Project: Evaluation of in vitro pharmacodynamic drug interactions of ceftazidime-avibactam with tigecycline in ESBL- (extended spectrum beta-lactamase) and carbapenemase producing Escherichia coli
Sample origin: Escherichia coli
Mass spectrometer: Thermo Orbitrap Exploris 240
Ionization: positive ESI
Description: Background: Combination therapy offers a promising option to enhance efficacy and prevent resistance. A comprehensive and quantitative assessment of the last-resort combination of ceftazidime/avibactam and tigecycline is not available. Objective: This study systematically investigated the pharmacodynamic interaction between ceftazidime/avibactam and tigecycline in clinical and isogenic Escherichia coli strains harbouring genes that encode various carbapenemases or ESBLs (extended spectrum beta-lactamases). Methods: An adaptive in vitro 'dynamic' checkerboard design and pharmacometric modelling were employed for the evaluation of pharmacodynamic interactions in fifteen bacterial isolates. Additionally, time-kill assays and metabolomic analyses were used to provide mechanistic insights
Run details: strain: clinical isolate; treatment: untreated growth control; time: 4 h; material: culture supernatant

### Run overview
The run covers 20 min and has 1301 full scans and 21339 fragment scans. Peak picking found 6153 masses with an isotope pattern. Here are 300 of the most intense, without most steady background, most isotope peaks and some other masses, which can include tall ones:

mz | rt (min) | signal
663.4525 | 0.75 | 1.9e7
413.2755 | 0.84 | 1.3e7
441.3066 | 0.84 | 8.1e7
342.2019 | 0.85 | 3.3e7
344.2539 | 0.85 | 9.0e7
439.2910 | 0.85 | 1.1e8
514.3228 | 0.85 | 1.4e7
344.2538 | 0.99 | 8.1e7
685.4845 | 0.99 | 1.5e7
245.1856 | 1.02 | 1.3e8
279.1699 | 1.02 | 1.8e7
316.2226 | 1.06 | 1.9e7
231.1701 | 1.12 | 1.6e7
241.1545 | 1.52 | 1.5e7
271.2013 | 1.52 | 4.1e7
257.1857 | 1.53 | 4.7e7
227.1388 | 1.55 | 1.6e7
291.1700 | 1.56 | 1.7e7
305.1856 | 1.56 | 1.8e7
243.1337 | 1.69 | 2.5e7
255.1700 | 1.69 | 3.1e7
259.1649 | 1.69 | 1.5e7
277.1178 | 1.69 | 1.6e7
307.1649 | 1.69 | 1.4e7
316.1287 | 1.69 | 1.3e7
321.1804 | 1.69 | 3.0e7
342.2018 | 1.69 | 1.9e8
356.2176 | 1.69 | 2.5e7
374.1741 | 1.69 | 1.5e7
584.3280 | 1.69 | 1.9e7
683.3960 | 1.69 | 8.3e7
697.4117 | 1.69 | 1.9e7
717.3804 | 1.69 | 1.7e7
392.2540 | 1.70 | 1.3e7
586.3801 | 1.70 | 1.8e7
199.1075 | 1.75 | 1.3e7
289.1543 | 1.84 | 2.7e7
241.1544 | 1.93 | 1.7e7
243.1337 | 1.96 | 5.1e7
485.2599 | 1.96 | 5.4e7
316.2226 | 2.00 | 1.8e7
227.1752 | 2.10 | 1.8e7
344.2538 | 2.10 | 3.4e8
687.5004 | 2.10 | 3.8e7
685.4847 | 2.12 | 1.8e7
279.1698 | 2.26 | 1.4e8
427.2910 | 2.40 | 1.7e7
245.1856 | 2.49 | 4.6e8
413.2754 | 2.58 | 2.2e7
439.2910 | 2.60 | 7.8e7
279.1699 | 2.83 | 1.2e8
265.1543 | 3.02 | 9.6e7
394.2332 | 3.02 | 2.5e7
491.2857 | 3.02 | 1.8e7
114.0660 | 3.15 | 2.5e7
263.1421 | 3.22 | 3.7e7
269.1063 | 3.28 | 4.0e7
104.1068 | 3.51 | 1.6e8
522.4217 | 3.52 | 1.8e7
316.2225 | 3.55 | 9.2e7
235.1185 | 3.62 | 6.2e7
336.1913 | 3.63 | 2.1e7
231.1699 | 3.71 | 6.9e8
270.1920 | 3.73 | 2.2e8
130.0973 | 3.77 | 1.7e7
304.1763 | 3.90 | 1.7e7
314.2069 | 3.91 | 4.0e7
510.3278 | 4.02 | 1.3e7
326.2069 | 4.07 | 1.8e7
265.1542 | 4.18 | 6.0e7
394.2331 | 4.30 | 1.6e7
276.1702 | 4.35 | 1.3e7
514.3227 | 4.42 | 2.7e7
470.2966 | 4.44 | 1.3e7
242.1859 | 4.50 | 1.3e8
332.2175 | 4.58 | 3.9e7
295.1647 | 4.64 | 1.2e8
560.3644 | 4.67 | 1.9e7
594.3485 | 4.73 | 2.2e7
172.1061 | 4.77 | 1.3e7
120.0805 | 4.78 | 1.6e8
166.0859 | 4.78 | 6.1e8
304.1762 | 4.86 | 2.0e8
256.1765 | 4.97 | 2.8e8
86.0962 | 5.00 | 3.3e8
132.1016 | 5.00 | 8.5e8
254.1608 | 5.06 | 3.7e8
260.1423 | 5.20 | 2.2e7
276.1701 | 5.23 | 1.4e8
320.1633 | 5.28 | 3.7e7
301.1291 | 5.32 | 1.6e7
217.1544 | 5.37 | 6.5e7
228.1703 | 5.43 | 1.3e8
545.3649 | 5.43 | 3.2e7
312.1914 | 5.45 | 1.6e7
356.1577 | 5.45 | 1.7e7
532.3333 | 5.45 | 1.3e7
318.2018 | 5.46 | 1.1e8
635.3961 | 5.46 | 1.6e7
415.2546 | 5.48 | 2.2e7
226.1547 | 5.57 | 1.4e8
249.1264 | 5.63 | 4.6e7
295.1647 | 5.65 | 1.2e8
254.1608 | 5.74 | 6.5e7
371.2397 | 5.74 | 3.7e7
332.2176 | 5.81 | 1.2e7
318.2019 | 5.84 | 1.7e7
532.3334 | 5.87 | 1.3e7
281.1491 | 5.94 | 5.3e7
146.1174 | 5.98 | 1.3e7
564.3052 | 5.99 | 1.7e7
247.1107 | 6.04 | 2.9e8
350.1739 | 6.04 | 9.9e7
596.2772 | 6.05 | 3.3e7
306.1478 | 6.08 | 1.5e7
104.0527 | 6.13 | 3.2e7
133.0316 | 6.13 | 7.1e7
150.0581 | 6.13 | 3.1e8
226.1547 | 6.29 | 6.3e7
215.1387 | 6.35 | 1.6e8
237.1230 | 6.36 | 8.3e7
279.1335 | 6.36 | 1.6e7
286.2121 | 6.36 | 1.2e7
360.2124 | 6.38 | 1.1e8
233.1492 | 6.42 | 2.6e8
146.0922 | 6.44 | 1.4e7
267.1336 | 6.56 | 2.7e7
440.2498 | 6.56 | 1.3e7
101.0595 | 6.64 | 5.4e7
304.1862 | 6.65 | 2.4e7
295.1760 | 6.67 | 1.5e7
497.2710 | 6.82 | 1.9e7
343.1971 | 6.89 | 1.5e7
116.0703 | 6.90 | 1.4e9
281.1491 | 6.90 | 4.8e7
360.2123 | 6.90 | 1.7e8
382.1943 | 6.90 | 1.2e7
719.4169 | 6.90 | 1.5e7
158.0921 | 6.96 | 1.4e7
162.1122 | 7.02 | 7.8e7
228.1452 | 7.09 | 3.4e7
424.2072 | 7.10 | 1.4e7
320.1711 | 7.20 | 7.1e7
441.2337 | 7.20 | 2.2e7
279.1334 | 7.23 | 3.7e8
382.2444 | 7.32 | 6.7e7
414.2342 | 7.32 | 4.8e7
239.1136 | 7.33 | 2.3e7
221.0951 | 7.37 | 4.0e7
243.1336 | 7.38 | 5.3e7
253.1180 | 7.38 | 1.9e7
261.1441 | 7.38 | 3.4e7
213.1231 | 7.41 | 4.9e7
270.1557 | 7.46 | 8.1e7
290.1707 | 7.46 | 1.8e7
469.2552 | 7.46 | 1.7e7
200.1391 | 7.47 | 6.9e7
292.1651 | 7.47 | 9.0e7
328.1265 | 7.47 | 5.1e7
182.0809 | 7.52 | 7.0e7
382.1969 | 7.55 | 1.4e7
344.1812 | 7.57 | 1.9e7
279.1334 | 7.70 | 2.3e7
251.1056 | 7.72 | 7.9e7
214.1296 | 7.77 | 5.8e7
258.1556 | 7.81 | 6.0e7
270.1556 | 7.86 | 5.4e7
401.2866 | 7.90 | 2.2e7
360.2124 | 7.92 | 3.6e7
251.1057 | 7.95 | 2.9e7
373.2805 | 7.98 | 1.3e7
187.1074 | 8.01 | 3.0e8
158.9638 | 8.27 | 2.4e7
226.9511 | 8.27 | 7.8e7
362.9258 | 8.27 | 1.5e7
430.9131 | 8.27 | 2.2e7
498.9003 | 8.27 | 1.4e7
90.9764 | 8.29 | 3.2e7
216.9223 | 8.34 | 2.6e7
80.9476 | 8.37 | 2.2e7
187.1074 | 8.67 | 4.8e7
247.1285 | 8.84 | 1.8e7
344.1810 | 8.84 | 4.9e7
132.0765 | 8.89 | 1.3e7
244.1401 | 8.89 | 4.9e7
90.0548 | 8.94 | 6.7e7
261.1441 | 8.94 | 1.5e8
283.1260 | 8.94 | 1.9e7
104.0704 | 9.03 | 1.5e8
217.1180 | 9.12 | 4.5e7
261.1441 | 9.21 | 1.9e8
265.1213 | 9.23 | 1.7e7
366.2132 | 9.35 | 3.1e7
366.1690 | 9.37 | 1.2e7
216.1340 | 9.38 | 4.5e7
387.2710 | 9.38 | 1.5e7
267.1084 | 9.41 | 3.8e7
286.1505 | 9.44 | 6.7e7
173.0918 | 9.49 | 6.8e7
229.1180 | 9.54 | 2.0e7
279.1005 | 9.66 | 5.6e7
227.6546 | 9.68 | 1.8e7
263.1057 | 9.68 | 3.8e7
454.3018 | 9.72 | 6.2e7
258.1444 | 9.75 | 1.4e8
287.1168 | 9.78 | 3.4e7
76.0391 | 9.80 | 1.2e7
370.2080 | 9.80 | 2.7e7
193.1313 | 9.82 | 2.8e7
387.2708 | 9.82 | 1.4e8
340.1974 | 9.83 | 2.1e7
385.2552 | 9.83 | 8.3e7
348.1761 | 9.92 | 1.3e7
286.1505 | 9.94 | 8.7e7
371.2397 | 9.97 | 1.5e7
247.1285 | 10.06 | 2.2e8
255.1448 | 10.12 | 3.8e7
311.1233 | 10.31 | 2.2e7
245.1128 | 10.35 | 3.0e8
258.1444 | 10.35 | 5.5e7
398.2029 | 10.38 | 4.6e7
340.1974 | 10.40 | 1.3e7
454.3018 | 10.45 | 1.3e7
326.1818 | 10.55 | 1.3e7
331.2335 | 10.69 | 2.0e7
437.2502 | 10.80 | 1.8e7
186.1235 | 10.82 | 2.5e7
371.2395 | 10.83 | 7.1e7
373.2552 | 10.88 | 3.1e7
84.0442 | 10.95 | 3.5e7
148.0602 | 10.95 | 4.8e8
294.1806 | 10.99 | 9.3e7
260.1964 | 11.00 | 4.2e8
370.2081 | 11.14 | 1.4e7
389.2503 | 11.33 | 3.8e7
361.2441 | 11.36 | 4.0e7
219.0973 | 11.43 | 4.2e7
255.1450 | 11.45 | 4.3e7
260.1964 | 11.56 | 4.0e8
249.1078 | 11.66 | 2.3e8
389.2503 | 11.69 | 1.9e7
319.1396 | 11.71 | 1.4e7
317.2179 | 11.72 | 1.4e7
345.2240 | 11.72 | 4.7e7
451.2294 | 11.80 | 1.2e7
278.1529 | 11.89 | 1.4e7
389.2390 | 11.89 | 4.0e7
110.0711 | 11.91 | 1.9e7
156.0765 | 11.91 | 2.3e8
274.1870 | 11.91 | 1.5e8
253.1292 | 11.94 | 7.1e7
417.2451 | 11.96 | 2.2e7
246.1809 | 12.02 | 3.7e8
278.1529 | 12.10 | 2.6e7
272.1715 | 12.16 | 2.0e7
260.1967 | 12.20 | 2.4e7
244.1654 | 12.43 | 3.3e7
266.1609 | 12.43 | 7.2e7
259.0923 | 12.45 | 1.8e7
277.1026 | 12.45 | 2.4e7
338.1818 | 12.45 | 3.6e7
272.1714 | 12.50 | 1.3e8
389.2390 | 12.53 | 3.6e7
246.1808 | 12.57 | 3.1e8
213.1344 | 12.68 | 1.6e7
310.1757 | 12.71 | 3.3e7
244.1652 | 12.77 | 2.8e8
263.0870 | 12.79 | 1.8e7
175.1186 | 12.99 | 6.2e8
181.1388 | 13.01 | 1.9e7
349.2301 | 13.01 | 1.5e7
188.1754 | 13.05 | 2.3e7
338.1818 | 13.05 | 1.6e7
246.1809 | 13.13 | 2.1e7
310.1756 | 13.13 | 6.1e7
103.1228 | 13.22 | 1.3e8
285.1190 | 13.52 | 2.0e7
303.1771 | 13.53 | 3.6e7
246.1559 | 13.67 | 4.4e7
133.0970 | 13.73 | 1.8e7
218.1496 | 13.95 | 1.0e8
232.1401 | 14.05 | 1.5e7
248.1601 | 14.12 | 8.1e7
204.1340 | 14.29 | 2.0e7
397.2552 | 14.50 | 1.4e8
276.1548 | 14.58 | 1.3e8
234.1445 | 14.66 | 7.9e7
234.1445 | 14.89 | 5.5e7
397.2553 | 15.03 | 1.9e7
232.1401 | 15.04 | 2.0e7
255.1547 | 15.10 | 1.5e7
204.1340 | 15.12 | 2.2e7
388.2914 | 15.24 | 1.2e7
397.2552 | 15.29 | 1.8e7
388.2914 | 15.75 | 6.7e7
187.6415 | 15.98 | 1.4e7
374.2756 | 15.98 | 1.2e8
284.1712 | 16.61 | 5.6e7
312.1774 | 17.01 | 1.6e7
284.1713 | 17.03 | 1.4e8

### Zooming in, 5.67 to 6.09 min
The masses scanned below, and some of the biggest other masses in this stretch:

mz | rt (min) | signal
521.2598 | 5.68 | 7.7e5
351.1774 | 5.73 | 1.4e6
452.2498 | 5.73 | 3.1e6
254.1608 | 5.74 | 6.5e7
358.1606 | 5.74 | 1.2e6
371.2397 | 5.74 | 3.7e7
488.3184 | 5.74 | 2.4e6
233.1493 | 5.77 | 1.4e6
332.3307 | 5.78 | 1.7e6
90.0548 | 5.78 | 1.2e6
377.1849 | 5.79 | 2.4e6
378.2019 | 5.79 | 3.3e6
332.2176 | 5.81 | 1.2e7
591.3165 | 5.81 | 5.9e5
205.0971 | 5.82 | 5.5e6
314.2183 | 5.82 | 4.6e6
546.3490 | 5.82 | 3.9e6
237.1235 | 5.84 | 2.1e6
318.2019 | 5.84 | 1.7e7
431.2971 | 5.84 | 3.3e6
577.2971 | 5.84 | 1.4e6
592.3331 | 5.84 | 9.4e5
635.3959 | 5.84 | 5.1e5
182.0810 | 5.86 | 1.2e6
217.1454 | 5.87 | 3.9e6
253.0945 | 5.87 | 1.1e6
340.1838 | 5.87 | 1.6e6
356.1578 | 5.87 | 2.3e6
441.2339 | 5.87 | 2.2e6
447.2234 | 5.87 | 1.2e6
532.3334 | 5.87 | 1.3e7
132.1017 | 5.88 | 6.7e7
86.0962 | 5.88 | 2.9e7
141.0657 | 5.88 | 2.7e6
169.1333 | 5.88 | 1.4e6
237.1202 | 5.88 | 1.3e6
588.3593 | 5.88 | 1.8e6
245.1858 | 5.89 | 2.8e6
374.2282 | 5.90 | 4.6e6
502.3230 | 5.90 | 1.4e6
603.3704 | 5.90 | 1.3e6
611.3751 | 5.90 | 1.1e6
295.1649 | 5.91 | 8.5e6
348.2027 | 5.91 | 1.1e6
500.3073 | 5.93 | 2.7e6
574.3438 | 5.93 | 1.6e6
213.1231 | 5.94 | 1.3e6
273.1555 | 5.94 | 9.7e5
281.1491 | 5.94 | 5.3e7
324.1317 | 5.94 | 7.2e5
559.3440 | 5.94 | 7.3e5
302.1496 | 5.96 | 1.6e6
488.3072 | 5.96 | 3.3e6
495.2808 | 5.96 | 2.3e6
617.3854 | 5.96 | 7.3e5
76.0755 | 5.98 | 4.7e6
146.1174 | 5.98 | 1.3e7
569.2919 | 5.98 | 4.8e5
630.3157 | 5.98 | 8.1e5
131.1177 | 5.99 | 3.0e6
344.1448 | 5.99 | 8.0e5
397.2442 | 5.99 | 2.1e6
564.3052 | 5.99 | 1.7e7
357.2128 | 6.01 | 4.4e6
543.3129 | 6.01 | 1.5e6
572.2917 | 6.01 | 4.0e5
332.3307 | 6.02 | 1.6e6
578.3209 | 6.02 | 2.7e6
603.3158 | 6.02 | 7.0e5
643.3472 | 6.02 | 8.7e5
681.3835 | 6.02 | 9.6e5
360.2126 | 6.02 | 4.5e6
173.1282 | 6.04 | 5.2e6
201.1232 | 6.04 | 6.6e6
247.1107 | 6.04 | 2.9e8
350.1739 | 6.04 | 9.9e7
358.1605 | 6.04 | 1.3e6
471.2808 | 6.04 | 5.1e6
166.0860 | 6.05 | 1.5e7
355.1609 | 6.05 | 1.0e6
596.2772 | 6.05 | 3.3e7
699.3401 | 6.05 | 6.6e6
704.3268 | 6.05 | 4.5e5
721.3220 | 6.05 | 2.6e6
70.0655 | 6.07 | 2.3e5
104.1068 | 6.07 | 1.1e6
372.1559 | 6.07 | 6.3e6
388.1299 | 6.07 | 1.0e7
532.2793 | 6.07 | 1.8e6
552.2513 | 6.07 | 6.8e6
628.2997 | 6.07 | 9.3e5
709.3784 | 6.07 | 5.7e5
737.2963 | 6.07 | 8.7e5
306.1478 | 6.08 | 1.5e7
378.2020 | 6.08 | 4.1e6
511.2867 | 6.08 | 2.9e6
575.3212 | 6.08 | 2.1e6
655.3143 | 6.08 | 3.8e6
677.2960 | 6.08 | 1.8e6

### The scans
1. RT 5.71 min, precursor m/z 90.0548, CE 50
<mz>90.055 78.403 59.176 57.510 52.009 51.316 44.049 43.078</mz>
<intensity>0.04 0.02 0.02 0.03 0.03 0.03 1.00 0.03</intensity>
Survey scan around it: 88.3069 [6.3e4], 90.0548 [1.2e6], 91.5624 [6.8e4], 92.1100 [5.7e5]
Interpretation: Ion C3H8NO2+, likely [M+H]+ of C3H7NO2; structure open. This scan alone may not settle the call.
Peak assignments:
- 44.049 C2H6N+
- 90.055 C3H8NO2+ (precursor)
Candidates for C3H7NO2 [M+H]+, with the chance of each:
- Alanine, CC(N)C(=O)O, p=31%
- beta-Alanine, NCCC(=O)O, p=3%
- Sarcosine, CNCC(=O)O, p=3%
- other, p=63%

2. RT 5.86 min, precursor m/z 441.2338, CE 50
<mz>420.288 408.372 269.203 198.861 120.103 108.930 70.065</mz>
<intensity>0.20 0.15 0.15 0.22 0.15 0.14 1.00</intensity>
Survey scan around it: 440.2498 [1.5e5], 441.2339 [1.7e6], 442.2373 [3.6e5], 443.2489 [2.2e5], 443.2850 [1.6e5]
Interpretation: Ion formula C20H33N4O7+; adduct and structure open. This scan alone may not settle the call.

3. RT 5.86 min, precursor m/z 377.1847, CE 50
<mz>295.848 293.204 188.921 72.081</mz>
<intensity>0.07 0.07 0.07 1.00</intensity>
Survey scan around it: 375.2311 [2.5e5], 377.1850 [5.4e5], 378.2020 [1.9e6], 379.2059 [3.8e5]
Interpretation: Ion C15H29N4O5S+, likely [M+H]+ of C15H28N4O5S; structure open. This scan alone may not settle the call.
Peak assignments:
- 72.081 C4H10N+

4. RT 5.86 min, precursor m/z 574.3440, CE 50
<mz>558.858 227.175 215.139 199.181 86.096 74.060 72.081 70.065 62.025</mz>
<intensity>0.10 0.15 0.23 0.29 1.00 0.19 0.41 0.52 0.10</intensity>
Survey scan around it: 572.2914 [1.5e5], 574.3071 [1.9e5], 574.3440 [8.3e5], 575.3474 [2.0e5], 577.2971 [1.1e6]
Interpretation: Tentative composition C26H48N5O9+.
Peak assignments:
- 70.065 C4H8N+
- 72.081 C4H10N+
- 74.060 C3H8NO+
- 86.096 C5H12N+
- 199.181 C11H23N2O+
- 215.139 C10H19N2O3+
- 227.175 C12H23N2O2+

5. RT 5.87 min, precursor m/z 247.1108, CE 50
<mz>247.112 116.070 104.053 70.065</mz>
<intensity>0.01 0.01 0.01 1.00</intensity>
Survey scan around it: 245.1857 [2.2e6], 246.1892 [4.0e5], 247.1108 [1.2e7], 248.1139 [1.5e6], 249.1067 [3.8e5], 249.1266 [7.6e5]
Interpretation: Tentatively Prolyl-Methionine, CSCCC(NC(=O)C1CCCN1)C(=O)O or a related isomer (C10H18N2O3S, [M+H]+). Likely class: Carboxylic acids and derivatives.
Peak assignments:
- 70.065 C4H8N+
- 247.112 C10H19N2O3S+ (precursor)

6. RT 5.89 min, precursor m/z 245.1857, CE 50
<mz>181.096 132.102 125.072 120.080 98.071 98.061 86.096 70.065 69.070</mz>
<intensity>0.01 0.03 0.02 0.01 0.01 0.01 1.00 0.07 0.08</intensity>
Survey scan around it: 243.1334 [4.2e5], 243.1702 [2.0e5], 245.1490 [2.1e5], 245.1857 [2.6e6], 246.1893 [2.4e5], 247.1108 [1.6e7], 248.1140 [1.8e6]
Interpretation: Tentatively H-Leu-Ile-OH, CCC(C)C(NC(=O)C(N)CC(C)C)C(=O)O or a related isomer (C12H24N2O3, [M+H]+).
Peak assignments:
- 69.070 C5H9+
- 70.065 C4H8N+
- 86.096 C5H12N+

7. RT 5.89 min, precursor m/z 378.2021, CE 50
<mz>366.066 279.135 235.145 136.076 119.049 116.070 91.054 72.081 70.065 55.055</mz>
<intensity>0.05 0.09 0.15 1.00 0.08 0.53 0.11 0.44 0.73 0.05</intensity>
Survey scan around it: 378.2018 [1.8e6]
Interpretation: Ion C19H28N3O5+, likely [M+H]+ of C19H27N3O5; structure open. Likely class: Carboxylic acids and derivatives.
Peak assignments:
- 55.055 C4H7+
- 70.065 C4H8N+
- 72.081 C4H10N+
- 91.054 C7H7+
- 116.070 C5H10NO2+
- 119.049 C8H7O+
- 136.076 C8H10NO+
- 235.145 C13H19N2O2+
Candidates for C19H27N3O5 [M+H]+, with the chance of each:
- Val-Tyr-Pro, CC(C)C(N)C(=O)NC(Cc1ccc(O)cc1)C(=O)N1CCCC1C(=O)O, p=27%
- Tyr-Val-Pro, CC(C)C(NC(=O)C(N)Cc1ccc(O)cc1)C(=O)N1CCCC1C(=O)O, p=20%
- other, p=53%

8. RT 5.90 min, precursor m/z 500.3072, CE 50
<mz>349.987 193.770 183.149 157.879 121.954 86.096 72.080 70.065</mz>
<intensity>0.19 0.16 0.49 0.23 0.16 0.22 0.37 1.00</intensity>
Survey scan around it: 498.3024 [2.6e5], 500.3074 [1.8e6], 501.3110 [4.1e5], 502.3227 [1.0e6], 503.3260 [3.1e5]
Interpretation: Fragments with one fitting formula: 86.096 C5H12N+, 72.080 C4H10N+, 70.065 C4H8N+. Commonly read as 86.096 (leucine or isoleucine immonium), 70.065 (proline immonium), though other structures fit.

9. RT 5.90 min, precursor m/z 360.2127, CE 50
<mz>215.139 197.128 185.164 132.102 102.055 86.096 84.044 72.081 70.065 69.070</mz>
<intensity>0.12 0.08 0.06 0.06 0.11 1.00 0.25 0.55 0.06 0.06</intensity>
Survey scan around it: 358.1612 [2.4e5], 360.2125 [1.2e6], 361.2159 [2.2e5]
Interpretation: Tentatively Glu-Val-Leu, CC(C)CC(NC(=O)C(NC(=O)C(N)CCC(=O)O)C(C)C)C(=O)O or a related isomer (C16H29N3O6, [M+H]+).
Peak assignments:
- 69.070 C5H9+
- 70.065 C4H8N+
- 72.081 C4H10N+
- 84.044 C4H6NO+
- 86.096 C5H12N+
- 102.055 C4H8NO2+
- 132.102 C6H14NO2+
- 185.164 C10H21N2O+
- 197.128 C10H17N2O2+
- 215.139 C10H19N2O3+

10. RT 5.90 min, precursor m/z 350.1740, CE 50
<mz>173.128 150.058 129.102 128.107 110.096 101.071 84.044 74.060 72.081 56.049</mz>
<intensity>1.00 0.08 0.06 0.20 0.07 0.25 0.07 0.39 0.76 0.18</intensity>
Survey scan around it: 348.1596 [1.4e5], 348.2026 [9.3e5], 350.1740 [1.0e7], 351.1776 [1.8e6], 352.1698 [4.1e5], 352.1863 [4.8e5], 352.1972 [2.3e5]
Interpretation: Tentatively Thr-Val-Met, CSCCC(NC(=O)C(NC(=O)C(N)C(C)O)C(C)C)C(=O)O or a related isomer (C14H27N3O5S, [M+H]+).
Peak assignments:
- 56.049 C3H6N+
- 72.081 C4H10N+
- 74.060 C3H8NO+
- 84.044 C4H6NO+
- 101.071 C4H9N2O+
- 110.096 C7H12N+
- 128.107 C7H14NO+
- 129.102 C6H13N2O+
- 150.058 C5H12NO2S+
- 173.128 C8H17N2O2+

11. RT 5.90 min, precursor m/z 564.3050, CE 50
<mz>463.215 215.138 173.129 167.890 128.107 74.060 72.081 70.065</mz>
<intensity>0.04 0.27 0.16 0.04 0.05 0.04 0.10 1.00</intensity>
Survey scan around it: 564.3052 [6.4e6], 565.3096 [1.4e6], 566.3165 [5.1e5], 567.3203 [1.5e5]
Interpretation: Fragments with one fitting formula: 72.081 C4H10N+, 70.065 C4H8N+. Commonly read as 70.065 (proline immonium), though other structures fit.

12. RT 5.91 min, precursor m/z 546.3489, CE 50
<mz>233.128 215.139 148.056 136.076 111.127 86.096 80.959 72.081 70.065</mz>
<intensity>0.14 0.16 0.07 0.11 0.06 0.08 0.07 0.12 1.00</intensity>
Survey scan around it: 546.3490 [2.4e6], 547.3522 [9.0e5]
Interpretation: Fragments with one fitting formula: 136.076 C8H10NO+, 86.096 C5H12N+, 72.081 C4H10N+, 70.065 C4H8N+. Commonly read as 70.065 (proline immonium), though other structures fit.

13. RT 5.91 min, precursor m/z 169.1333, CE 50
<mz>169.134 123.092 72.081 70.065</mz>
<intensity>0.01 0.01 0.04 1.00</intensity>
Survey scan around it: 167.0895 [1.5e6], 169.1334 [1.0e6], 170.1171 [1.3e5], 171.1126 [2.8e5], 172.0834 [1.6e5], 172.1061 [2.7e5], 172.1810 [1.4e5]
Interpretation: Ion C9H17N2O+, likely [M+H]+ of C9H16N2O; structure open.
Peak assignments:
- 70.065 C4H8N+
- 72.081 C4H10N+
- 169.134 C9H17N2O+ (precursor)

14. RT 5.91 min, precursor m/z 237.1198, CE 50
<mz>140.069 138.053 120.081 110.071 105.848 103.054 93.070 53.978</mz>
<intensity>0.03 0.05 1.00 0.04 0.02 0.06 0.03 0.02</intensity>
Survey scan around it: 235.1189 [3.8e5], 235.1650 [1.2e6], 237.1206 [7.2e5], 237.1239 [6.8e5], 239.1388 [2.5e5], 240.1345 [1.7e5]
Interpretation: Tentative composition C10H18N2NaO3+. Likely class: Carboxylic acids and derivatives.
Peak assignments:
- 103.054 C8H7+
- 120.081 C8H10N+
- 138.053 C5H9NNaO2+

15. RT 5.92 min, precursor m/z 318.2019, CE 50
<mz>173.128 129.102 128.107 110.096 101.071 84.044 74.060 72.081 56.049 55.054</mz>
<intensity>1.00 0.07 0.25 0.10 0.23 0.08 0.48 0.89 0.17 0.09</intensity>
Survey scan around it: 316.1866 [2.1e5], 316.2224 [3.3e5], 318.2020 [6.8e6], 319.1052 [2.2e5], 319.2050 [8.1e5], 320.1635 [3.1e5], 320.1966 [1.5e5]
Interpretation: Tentatively Thr-Val-Val, CC(C)C(NC(=O)C(NC(=O)C(N)C(C)O)C(C)C)C(=O)O or a related isomer (C14H27N3O5, [M+H]+). Likely class: Polypeptides.
Peak assignments:
- 55.054 C4H7+
- 56.049 C3H6N+
- 72.081 C4H10N+
- 74.060 C3H8NO+
- 84.044 C4H6NO+
- 101.071 C4H9N2O+
- 110.096 C7H12N+
- 128.107 C7H14NO+
- 129.102 C6H13N2O+
- 173.128 C8H17N2O2+

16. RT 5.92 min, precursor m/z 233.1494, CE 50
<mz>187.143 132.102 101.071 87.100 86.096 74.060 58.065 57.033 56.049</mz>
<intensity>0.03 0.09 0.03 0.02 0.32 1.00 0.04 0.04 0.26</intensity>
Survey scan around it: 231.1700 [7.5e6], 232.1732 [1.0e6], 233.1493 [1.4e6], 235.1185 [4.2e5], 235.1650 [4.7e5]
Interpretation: Ion C10H21N2O4+, likely [M+H]+ of C10H20N2O4; structure open.
Peak assignments:
- 56.049 C3H6N+
- 58.065 C3H8N+
- 74.060 C3H8NO+
- 86.096 C5H12N+
- 132.102 C6H14NO2+

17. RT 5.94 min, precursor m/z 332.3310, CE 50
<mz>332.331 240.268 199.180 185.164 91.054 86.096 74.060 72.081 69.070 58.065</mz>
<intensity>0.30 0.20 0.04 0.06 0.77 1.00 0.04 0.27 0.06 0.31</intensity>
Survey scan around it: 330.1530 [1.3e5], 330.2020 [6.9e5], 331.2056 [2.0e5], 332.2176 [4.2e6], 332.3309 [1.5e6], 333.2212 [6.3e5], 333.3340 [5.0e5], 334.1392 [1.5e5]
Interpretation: Ion C23H42N+, likely [M]+ of C23H42N; structure open. Likely class: Benzene and substituted derivatives.
Peak assignments:
- 58.065 C3H8N+
- 69.070 C5H9+
- 72.081 C4H10N+
- 86.096 C5H12N+
- 91.054 C7H7+
- 240.268 C16H34N+
- 332.331 C23H42N+ (precursor)
Candidates for C23H42N [M]+, with the chance of each:
- benzyl-dodecyl-diethylazanium, CCCCCCCCCCCC[N+](CC)(CC)Cc1ccccc1, p=17%
- Benzyl-dimethyl-tetradecylammonium, CCCCCCCCCCCCCC[N+](C)(C)Cc1ccccc1, p=7%
- other, p=76%

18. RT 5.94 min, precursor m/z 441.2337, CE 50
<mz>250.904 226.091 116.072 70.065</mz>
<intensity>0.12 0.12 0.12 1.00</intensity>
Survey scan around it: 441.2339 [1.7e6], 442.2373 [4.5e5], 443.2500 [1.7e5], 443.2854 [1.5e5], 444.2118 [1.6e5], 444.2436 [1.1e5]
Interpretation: Ion C20H33N4O7+, likely [M+H]+ of C20H32N4O7; structure open. This scan alone may not settle the call.
Peak assignments:
- 70.065 C4H8N+
- 226.091 C7H16NO7+
Candidates for C20H32N4O7 [M+H]+, with the chance of each:
- CC(C)C(NC(=O)C1CCCN1)C(=O)N1CCCC1C(=O)NC(CCC(=O)O)C(=O)O (in silico), p=15%
- CC(C)C(N)C(=O)N1CCCC1C(=O)N1CCCC1C(=O)NC(CCC(=O)O)C(=O)O (in silico), p=3%
- other, p=82%

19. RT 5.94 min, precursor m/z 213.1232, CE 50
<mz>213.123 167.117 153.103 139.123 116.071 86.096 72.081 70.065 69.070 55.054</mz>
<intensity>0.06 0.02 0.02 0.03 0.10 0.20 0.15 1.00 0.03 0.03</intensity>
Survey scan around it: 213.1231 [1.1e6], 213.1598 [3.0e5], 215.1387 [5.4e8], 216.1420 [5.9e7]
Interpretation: Ion formula C10H17N2O3+; adduct and structure open.
Peak assignments:
- 70.065 C4H8N+
- 72.081 C4H10N+
- 86.096 C5H12N+
- 116.071 C5H10NO2+
- 213.123 C10H17N2O3+ (precursor)

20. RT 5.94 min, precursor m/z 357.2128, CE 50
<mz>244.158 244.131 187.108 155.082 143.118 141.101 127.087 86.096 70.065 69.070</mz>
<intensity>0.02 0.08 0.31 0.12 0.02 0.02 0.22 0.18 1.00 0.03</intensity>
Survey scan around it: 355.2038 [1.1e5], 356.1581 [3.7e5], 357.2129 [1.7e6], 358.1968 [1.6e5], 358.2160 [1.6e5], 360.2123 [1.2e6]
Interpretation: Ion C16H29N4O5+, likely [M+H]+ of C16H28N4O5; structure open.
Peak assignments:
- 70.065 C4H8N+
- 86.096 C5H12N+
- 127.087 C6H11N2O+
- 155.082 C7H11N2O2+
- 187.108 C8H15N2O3+
Candidates for C16H28N4O5 [M+H]+, with the chance of each:
- CCC(C)C(N)C(=O)NCC(=O)N1CCCC1C(=O)NC(C)C(=O)O (in silico), p=20%
- other, p=80%

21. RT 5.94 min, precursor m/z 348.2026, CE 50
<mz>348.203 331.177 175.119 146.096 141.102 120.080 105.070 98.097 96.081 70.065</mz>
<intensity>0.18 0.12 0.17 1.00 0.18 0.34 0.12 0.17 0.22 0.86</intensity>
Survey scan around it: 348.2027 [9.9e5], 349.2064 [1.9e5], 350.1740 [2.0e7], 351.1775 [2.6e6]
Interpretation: Ion formula C17H26N5O3+; adduct and structure open.
Peak assignments:
- 70.065 C4H8N+
- 96.081 C6H10N+
- 98.097 C6H12N+
- 105.070 C8H9+
- 120.080 C8H10N+
- 141.102 C7H13N2O+
- 146.096 C10H12N+
- 175.119 C6H15N4O2+
- 331.177 C17H23N4O3+
- 348.203 C17H26N5O3+ (precursor)

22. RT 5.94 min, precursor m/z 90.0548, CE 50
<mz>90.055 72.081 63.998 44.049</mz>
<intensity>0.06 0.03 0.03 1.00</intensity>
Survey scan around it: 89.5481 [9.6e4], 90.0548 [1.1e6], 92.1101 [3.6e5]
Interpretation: Ion formula C3H8NO2+; adduct and structure open. Possibly formed in the source.
Peak assignments:
- 44.049 C2H6N+
- 90.055 C3H8NO2+ (precursor)

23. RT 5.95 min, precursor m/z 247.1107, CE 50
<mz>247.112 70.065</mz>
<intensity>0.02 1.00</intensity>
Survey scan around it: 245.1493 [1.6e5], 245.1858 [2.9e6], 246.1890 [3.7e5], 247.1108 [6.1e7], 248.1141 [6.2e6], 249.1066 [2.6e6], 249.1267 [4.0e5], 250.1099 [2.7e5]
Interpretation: Tentatively Methionylproline, CSCCC(N)C(=O)N1CCCC1C(=O)O or a related isomer (C10H18N2O3S, [M+H]+). Likely class: Carboxylic acids and derivatives. This scan alone may not settle the call.
Peak assignments:
- 70.065 C4H8N+
- 247.112 C10H19N2O3S+ (precursor)

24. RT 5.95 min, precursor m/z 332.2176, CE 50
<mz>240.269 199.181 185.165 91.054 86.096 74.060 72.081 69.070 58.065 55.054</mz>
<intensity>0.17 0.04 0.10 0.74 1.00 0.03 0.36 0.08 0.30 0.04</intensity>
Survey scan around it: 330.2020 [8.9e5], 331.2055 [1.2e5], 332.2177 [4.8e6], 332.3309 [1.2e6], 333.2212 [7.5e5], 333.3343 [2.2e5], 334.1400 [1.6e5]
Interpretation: Ion C15H30N3O5+, likely [M+H]+ of C15H29N3O5; structure open.
Peak assignments:
- 58.065 C3H8N+
- 69.070 C5H9+
- 72.081 C4H10N+
- 86.096 C5H12N+
- 91.054 C7H7+
- 185.165 C10H21N2O+
Candidates for C15H29N3O5 [M+H]+, with the chance of each:
- Ile-Thr-Val, CCC(C)C(N)C(=O)NC(C(=O)NC(C(=O)O)C(C)C)C(C)O, p=50%
- Leu-Thr-Val, CC(C)CC(N)C(=O)NC(C(=O)NC(C(=O)O)C(C)C)C(C)O, p=8%
- other, p=42%

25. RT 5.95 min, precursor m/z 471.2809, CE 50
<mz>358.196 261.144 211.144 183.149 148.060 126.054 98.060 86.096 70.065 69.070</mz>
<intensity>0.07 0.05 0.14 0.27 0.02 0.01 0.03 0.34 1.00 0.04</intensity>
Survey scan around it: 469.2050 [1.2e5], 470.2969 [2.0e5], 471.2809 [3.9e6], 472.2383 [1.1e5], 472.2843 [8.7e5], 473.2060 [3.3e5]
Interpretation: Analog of diprotin A (CCC(C)C(N)C(=O)N1CCCC1C(=O)NC(C(=O)O)C(C)CC); mass difference +129.0426, +C5H7NO3. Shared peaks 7, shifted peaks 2. Likely C22H38N4O7, observed as [M+H]+. The link is tentative.
Peak assignments:
- 69.070 C5H9+
- 70.065 C4H8N+
- 86.096 C5H12N+
- 98.060 C5H8NO+
- 126.054 C6H8NO2+
- 183.149 C10H19N2O+
- 211.144 C11H19N2O2+
- 261.144 C11H21N2O5+
- 358.196 C16H28N3O6+

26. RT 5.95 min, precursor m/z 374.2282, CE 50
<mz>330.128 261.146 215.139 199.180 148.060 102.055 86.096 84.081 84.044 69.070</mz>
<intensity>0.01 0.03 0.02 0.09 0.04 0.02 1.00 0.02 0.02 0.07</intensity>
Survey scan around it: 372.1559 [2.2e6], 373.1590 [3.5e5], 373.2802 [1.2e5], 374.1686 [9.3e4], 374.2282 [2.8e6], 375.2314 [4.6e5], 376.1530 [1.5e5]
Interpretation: Tentatively Ile-Ile-Glu, CCC(C)C(N)C(=O)NC(C(=O)NC(CCC(=O)O)C(=O)O)C(C)CC or a related isomer (C17H31N3O6, [M+H]+).
Peak assignments:
- 69.070 C5H9+
- 86.096 C5H12N+
- 148.060 C5H10NO4+
- 199.180 C11H23N2O+
Candidates for C17H31N3O6 [M+H]+, with the chance of each:
- Ile-Ile-Glu, CCC(C)C(N)C(=O)NC(C(=O)NC(CCC(=O)O)C(=O)O)C(C)CC, p=16%
- Leu-Leu-Glu, CC(C)CC(N)C(=O)NC(CC(C)C)C(=O)NC(CCC(=O)O)C(=O)O, p=10%
- Ile-Leu-Glu, CCC(C)C(N)C(=O)NC(CC(C)C)C(=O)NC(CCC(=O)O)C(=O)O, p=7%
- Leu-Ile-Glu, CCC(C)C(NC(=O)C(N)CC(C)C)C(=O)NC(CCC(=O)O)C(=O)O, p=5%
- other, p=62%

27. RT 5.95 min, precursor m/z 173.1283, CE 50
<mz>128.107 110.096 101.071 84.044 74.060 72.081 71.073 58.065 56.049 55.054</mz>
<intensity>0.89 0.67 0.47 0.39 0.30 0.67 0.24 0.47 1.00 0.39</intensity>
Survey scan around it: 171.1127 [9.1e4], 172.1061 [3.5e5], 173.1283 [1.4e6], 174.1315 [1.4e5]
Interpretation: Ion formula C8H17N2O2+; adduct and structure open.
Peak assignments:
- 55.054 C4H7+
- 56.049 C3H6N+
- 58.065 C3H8N+
- 72.081 C4H10N+
- 74.060 C3H8NO+
- 84.044 C4H6NO+
- 101.071 C4H9N2O+
- 110.096 C7H12N+
- 128.107 C7H14NO+

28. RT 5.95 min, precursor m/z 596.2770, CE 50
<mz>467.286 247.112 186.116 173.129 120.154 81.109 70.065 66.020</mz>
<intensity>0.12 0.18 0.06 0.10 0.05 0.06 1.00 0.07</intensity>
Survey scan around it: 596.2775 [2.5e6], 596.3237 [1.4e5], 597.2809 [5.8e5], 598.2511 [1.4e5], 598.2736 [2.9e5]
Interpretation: Fragments with one fitting formula: 173.129 C8H17N2O2+, 70.065 C4H8N+. Commonly read as 70.065 (proline immonium), though other structures fit. Candidate ion formulas, none certain: C30H36F2N7O4+, score 0.15.

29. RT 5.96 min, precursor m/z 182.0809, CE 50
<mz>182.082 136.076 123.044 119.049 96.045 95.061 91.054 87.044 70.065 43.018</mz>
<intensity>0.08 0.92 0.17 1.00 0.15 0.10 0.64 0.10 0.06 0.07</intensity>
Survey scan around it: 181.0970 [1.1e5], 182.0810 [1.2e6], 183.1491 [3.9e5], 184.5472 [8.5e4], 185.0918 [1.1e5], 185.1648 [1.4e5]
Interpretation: [M+H]+ of C9H11NO3, probably Tyrosine, NC(Cc1ccc(O)cc1)C(=O)O. Likely class: Carboxylic acids and derivatives.
Peak assignments:
- 43.018 C2H3O+
- 70.065 C4H8N+
- 87.044 C4H7O2+
- 91.054 C7H7+ benzyl/tropylium
- 96.045 C5H6NO+
- 119.049 C8H7O+
- 123.044 C7H7O2+
- 136.076 C8H10NO+ tyrosine immonium
- 182.082 C9H12NO3+ (precursor)
Candidates for C9H11NO3 [M+H]+, with the chance of each:
- Tyrosine, NC(Cc1ccc(O)cc1)C(=O)O, p=89%
- other, p=11%

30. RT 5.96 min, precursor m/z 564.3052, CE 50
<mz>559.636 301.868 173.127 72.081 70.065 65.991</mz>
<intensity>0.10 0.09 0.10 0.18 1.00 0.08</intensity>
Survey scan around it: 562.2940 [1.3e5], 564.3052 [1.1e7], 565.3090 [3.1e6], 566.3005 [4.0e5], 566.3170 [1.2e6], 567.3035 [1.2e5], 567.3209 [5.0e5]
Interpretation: Fragments with one fitting formula: 72.081 C4H10N+, 70.065 C4H8N+. Commonly read as 70.065 (proline immonium), though other structures fit.

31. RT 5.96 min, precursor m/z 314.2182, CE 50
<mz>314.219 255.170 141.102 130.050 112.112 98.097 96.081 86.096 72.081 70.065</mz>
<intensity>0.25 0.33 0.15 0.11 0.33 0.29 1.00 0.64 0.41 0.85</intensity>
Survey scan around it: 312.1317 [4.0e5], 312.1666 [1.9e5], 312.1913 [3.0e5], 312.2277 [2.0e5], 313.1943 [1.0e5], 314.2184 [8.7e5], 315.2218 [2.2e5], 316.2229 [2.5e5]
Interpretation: Tentative composition C14H28N5O3+.
Peak assignments:
- 70.065 C4H8N+
- 72.081 C4H10N+
- 86.096 C5H12N+
- 96.081 C6H10N+
- 98.097 C6H12N+
- 112.112 C7H14N+
- 130.050 C5H8NO3+
- 141.102 C7H13N2O+
- 255.170 C13H23N2O3+
- 314.219 C14H28N5O3+ (precursor)

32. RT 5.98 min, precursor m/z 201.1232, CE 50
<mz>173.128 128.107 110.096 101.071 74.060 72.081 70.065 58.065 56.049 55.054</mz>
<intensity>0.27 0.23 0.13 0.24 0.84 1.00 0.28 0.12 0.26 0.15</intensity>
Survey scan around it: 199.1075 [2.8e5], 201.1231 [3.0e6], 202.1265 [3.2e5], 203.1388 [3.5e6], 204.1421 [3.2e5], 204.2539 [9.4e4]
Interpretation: Ion formula C9H17N2O3+; adduct and structure open.
Peak assignments:
- 55.054 C4H7+
- 56.049 C3H6N+
- 58.065 C3H8N+
- 70.065 C4H8N+
- 72.081 C4H10N+
- 74.060 C3H8NO+
- 101.071 C4H9N2O+
- 110.096 C7H12N+
- 128.107 C7H14NO+
- 173.128 C8H17N2O2+

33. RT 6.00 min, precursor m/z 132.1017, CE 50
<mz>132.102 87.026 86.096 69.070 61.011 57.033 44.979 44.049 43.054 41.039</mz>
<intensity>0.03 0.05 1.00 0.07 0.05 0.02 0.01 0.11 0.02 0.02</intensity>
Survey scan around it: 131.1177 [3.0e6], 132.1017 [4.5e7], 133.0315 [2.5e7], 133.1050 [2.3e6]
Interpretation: [M+H]+ of C6H13NO2. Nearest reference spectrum Leucine, CC(C)CC(N)C(=O)O; the fit is partial, so an isomer is as likely. The spectrum does not separate it from Norleucine (CCCCC(N)C(=O)O).
Peak assignments:
- 41.039 C3H5+
- 43.054 C3H7+
- 44.049 C2H6N+
- 69.070 C5H9+
- 86.096 C5H12N+
- 132.102 C6H14NO2+ (precursor)

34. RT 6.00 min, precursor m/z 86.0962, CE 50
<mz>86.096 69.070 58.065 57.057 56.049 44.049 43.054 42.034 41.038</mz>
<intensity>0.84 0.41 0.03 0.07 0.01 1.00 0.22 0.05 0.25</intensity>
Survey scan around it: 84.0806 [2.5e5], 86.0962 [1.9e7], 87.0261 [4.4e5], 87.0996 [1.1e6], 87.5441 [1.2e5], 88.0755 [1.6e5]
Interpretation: Ion formula C5H12N+; adduct and structure open. Possibly formed in the source.
Peak assignments:
- 41.038 C3H5+
- 42.034 C2H4N+
- 43.054 C3H7+
- 44.049 C2H6N+
- 69.070 C5H9+
- 86.096 C5H12N+ (precursor)

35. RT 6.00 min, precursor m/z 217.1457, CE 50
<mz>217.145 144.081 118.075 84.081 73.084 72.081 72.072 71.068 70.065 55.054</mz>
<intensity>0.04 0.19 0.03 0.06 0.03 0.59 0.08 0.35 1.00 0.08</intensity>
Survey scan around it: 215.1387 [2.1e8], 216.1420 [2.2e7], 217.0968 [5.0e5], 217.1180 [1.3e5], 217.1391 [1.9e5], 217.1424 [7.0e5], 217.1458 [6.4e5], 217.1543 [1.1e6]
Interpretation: Tentative composition C12H17N4+. The spectrum may be mixed.
Peak assignments:
- 55.054 C4H7+
- 70.065 C4H8N+
- 72.081 C4H10N+
- 84.081 C5H10N+
- 144.081 C10H10N+
- 217.145 C12H17N4+ (precursor)

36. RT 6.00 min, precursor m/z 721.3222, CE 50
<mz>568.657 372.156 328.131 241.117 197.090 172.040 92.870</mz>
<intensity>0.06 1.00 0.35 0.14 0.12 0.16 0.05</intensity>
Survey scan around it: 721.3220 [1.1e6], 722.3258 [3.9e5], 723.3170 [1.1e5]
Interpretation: Appears at about the same time as scan 10, and the two masses fit one molecule, C14H27N3O5S, as [M+H]+ there and [2M+Na]+ here. The ion is then C28H54N6NaO10S2+.
Peak assignments:
- 197.090 C7H14N2NaO3+

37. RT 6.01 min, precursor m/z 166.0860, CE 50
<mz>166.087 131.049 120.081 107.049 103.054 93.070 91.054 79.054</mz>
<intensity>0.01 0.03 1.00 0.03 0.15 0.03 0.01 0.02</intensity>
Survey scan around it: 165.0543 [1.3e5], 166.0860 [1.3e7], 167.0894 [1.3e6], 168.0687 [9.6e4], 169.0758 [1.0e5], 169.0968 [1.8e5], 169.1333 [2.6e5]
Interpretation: C9H11NO2, seen as [M+H]+. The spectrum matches Phenylalanine, NC(Cc1ccccc1)C(=O)O (MSI level 2). No standard was run, so an isomer is possible.
Peak assignments:
- 79.054 C6H7+
- 91.054 C7H7+
- 93.070 C7H9+
- 103.054 C8H7+
- 107.049 C7H7O+
- 120.081 C8H10N+
- 131.049 C9H7O+
- 166.087 C9H12NO2+ (precursor)

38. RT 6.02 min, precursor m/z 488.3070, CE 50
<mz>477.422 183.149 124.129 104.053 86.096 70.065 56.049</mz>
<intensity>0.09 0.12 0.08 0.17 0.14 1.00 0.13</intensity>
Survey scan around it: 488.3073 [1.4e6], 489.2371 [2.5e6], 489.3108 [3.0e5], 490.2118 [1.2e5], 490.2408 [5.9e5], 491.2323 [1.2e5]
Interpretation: Comes out with scan 25, and together they fit one molecule, C22H38N4O7, as [M+H]+ there and [M+NH4]+ here. The ion is then C22H42N5O7+.
Peak assignments:
- 56.049 C3H6N+
- 70.065 C4H8N+
- 86.096 C5H12N+
- 183.149 C10H19N2O+

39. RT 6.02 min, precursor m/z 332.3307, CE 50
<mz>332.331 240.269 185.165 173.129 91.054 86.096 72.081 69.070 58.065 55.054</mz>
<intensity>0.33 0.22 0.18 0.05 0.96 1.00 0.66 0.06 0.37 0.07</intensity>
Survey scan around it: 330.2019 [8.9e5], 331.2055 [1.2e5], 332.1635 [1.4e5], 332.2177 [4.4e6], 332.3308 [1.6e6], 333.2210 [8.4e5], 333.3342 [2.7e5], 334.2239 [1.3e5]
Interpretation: Ion C23H42N+, likely [M]+ of C23H42N; structure open.
Peak assignments:
- 55.054 C4H7+
- 58.065 C3H8N+
- 69.070 C5H9+
- 72.081 C4H10N+
- 86.096 C5H12N+
- 91.054 C7H7+
- 240.269 C16H34N+
- 332.331 C23H42N+ (precursor)
Candidates for C23H42N [M]+, with the chance of each:
- benzyl-dodecyl-diethylazanium, CCCCCCCCCCCC[N+](CC)(CC)Cc1ccccc1, p=17%
- Benzyl-dimethyl-tetradecylammonium, CCCCCCCCCCCCCC[N+](C)(C)Cc1ccccc1, p=7%
- other, p=76%

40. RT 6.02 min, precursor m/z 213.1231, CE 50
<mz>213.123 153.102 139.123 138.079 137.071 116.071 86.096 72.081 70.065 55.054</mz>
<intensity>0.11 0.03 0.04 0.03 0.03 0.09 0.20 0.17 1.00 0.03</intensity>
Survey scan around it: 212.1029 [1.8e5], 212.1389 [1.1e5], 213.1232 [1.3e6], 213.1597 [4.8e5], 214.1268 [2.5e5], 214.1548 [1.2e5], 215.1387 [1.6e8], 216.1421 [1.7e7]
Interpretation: Ion formula C10H17N2O3+; adduct and structure open. Likely class: Carboxylic acids and derivatives.
Peak assignments:
- 70.065 C4H8N+
- 72.081 C4H10N+
- 86.096 C5H12N+
- 116.071 C5H10NO2+
- 213.123 C10H17N2O3+ (precursor)

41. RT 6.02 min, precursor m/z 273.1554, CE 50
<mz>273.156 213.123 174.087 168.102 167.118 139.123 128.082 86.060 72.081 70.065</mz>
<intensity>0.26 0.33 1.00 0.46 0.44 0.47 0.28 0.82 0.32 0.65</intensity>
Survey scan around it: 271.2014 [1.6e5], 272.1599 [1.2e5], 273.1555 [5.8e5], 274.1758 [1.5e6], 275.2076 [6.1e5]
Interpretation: Ion C11H21N4O4+, likely [M+H]+ of C11H20N4O4; structure open.
Peak assignments:
- 70.065 C4H8N+
- 72.081 C4H10N+
- 86.060 C4H8NO+
- 128.082 C5H10N3O+
- 139.123 C8H15N2+
- 167.118 C9H15N2O+
- 168.102 C9H14NO2+
- 174.087 C6H12N3O3+
- 213.123 C10H17N2O3+
- 273.156 C11H21N4O4+ (precursor)

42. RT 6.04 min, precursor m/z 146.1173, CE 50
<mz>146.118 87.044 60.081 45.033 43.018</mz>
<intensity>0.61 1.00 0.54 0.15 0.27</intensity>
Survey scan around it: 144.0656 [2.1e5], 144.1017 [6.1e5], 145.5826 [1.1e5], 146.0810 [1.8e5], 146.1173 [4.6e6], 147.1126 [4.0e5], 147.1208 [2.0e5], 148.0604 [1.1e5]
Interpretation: [M]+ of C7H16NO2; best candidate, uncertain: Deoxycarnitine, C[N+](C)(C)CCCC(=O)O.
Peak assignments:
- 43.018 C2H3O+
- 45.033 C2H5O+
- 60.081 C3H10N+
- 87.044 C4H7O2+
- 146.118 C7H16NO2+ (precursor)
Candidates for C7H16NO2 [M]+, with the chance of each:
- Deoxycarnitine, C[N+](C)(C)CCCC(=O)O, p=63%
- Acetylcholine, CC(=O)OCC[N+](C)(C)C, p=10%
- other, p=27%

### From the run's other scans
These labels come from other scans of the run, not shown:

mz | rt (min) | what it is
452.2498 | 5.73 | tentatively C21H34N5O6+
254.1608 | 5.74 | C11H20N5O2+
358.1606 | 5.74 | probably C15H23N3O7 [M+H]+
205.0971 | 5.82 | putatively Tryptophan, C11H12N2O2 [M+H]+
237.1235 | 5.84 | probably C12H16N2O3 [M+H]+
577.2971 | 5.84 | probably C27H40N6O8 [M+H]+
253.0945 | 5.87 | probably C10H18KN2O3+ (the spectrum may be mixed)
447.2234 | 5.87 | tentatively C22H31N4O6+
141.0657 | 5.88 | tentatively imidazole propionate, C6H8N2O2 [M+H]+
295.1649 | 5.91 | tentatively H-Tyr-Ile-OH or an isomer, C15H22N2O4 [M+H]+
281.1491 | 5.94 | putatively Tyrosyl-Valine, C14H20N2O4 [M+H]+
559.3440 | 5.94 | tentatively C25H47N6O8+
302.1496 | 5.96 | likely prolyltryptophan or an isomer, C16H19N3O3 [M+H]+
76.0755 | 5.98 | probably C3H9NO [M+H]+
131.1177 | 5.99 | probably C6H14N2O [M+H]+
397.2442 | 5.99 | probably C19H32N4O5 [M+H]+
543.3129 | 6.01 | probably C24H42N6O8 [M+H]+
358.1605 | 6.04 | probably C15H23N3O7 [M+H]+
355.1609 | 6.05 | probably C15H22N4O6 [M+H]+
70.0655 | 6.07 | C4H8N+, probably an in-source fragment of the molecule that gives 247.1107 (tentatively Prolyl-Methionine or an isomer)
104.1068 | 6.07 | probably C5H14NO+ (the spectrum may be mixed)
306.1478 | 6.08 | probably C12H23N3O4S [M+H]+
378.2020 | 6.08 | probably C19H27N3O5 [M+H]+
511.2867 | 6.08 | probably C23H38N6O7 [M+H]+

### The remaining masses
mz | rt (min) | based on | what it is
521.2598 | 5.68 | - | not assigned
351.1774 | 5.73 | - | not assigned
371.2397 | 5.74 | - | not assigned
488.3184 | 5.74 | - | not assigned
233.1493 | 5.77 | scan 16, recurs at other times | probably C10H20N2O4 [M+H]+ (perhaps background, or a peak's tail)
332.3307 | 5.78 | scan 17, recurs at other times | probably C23H42N [M]+ (perhaps background, or a peak's tail)
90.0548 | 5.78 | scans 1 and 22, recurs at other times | probably C3H7NO2 [M+H]+ (perhaps background, or a peak's tail)
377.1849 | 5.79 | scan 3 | probably C15H28N4O5S [M+H]+
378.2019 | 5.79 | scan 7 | probably C19H27N3O5 [M+H]+
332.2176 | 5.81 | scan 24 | probably C15H29N3O5 [M+H]+
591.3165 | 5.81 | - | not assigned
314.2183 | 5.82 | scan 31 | tentatively C14H28N5O3+
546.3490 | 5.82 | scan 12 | not assigned
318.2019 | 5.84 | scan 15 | tentatively Thr-Val-Val or an isomer, C14H27N3O5 [M+H]+
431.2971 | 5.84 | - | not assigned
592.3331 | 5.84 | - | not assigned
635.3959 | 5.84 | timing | probably [2M+H]+ of the molecule that gives 318.2019 (tentatively Thr-Val-Val or an isomer)
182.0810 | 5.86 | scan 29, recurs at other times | likely Tyrosine, C9H11NO3 [M+H]+ (perhaps background, or a peak's tail)
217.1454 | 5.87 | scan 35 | tentatively C12H17N4+ (the spectrum may be mixed)
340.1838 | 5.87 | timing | probably [M+Na]+ of the molecule that gives 318.2019 (tentatively Thr-Val-Val or an isomer)
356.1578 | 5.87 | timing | probably [M+K]+ of the molecule that gives 318.2019 (tentatively Thr-Val-Val or an isomer)
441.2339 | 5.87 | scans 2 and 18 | probably C20H32N4O7 [M+H]+
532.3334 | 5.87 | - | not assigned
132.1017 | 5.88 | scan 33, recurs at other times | tentatively Leucine or an isomer, C6H13NO2 [M+H]+ (perhaps background, or a peak's tail)
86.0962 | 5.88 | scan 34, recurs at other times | C5H12N+ (perhaps background, or a peak's tail)
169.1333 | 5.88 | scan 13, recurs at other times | probably C9H16N2O [M+H]+ (perhaps background, or a peak's tail)
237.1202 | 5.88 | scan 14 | tentatively C10H18N2NaO3+
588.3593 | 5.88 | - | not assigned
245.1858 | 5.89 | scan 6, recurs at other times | tentatively H-Leu-Ile-OH or an isomer, C12H24N2O3 [M+H]+ (perhaps background, or a peak's tail)
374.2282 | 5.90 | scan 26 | tentatively Ile-Ile-Glu or an isomer, C17H31N3O6 [M+H]+
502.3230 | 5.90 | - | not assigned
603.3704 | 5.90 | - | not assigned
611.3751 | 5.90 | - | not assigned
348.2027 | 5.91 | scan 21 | C17H26N5O3+
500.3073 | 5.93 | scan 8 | not assigned
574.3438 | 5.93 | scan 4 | tentatively C26H48N5O9+
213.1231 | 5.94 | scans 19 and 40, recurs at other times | C10H17N2O3+ (perhaps background, or a peak's tail)
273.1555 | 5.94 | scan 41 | probably C11H20N4O4 [M+H]+
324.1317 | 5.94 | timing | probably [M+Na]+ of the molecule that gives 302.1496 (likely prolyltryptophan or an isomer)
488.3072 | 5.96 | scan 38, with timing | probably [M+NH4]+ of the molecule that gives 471.2808 (C22H38N4O7)
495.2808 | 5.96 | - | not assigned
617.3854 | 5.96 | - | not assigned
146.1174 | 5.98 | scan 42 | tentatively Deoxycarnitine, C7H16NO2 [M]+
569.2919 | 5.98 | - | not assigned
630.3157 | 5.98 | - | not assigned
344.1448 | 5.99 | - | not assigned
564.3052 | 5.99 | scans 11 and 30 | not assigned
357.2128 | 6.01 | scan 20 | probably C16H28N4O5 [M+H]+
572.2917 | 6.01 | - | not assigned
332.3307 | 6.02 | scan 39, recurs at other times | probably C23H42N [M]+ (perhaps background, or a peak's tail)
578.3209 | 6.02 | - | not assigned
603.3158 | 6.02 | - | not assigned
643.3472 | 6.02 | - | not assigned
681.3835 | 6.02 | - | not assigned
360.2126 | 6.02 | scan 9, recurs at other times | tentatively Glu-Val-Leu or an isomer, C16H29N3O6 [M+H]+ (perhaps background, or a peak's tail)
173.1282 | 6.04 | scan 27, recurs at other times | C8H17N2O2+ (perhaps background, or a peak's tail)
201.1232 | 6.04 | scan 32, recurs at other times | C9H17N2O3+ (perhaps background, or a peak's tail)
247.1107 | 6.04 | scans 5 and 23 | tentatively Prolyl-Methionine or an isomer, C10H18N2O3S [M+H]+
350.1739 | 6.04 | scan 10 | tentatively Thr-Val-Met or an isomer, C14H27N3O5S [M+H]+
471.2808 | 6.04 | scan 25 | probably C22H38N4O7 [M+H]+
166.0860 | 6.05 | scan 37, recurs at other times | putatively Phenylalanine, C9H11NO2 [M+H]+ (perhaps background, or a peak's tail)
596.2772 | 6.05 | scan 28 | not assigned
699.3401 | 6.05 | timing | probably [2M+H]+ of the molecule that gives 350.1739 (tentatively Thr-Val-Met or an isomer)
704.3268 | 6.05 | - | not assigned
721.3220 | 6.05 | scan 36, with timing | probably [2M+Na]+ of the molecule that gives 350.1739 (tentatively Thr-Val-Met or an isomer)
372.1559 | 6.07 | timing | probably [M+Na]+ of the molecule that gives 350.1739 (tentatively Thr-Val-Met or an isomer)
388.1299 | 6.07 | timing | probably [M+K]+ of the molecule that gives 350.1739 (tentatively Thr-Val-Met or an isomer)
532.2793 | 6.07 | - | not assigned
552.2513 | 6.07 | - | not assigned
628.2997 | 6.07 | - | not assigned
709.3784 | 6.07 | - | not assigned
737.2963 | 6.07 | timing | probably [2M+K]+ of the molecule that gives 350.1739 (tentatively Thr-Val-Met or an isomer)
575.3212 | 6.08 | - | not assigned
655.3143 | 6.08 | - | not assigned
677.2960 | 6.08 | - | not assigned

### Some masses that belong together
- At 5.84 min, 4 masses probably come from one molecule, tentatively Thr-Val-Val or an isomer (C14H27N3O5): 318.2019 [M+H]+, 340.1838 [M+Na]+, 356.1578 [M+K]+ and 635.3959 [2M+H]+.
- At 5.96 min, 2 masses probably come from one molecule, likely prolyltryptophan or an isomer (C16H19N3O3): 302.1496 [M+H]+ and 324.1317 [M+Na]+.
- At 6.04 min, 2 masses probably come from one molecule, tentatively Prolyl-Methionine or an isomer (C10H18N2O3S): 247.1107 [M+H]+ and 70.0655 fragment.
- At 6.04 min, 6 masses probably come from one molecule, tentatively Thr-Val-Met or an isomer (C14H27N3O5S): 350.1739 [M+H]+, 372.1559 [M+Na]+, 388.1299 [M+K]+, 699.3401 [2M+H]+, 721.3220 [2M+Na]+ and 737.2963 [2M+K]+.
- At 6.04 min, 2 masses probably come from one molecule, C22H38N4O7: 471.2808 [M+H]+ and 488.3072 [M+NH4]+.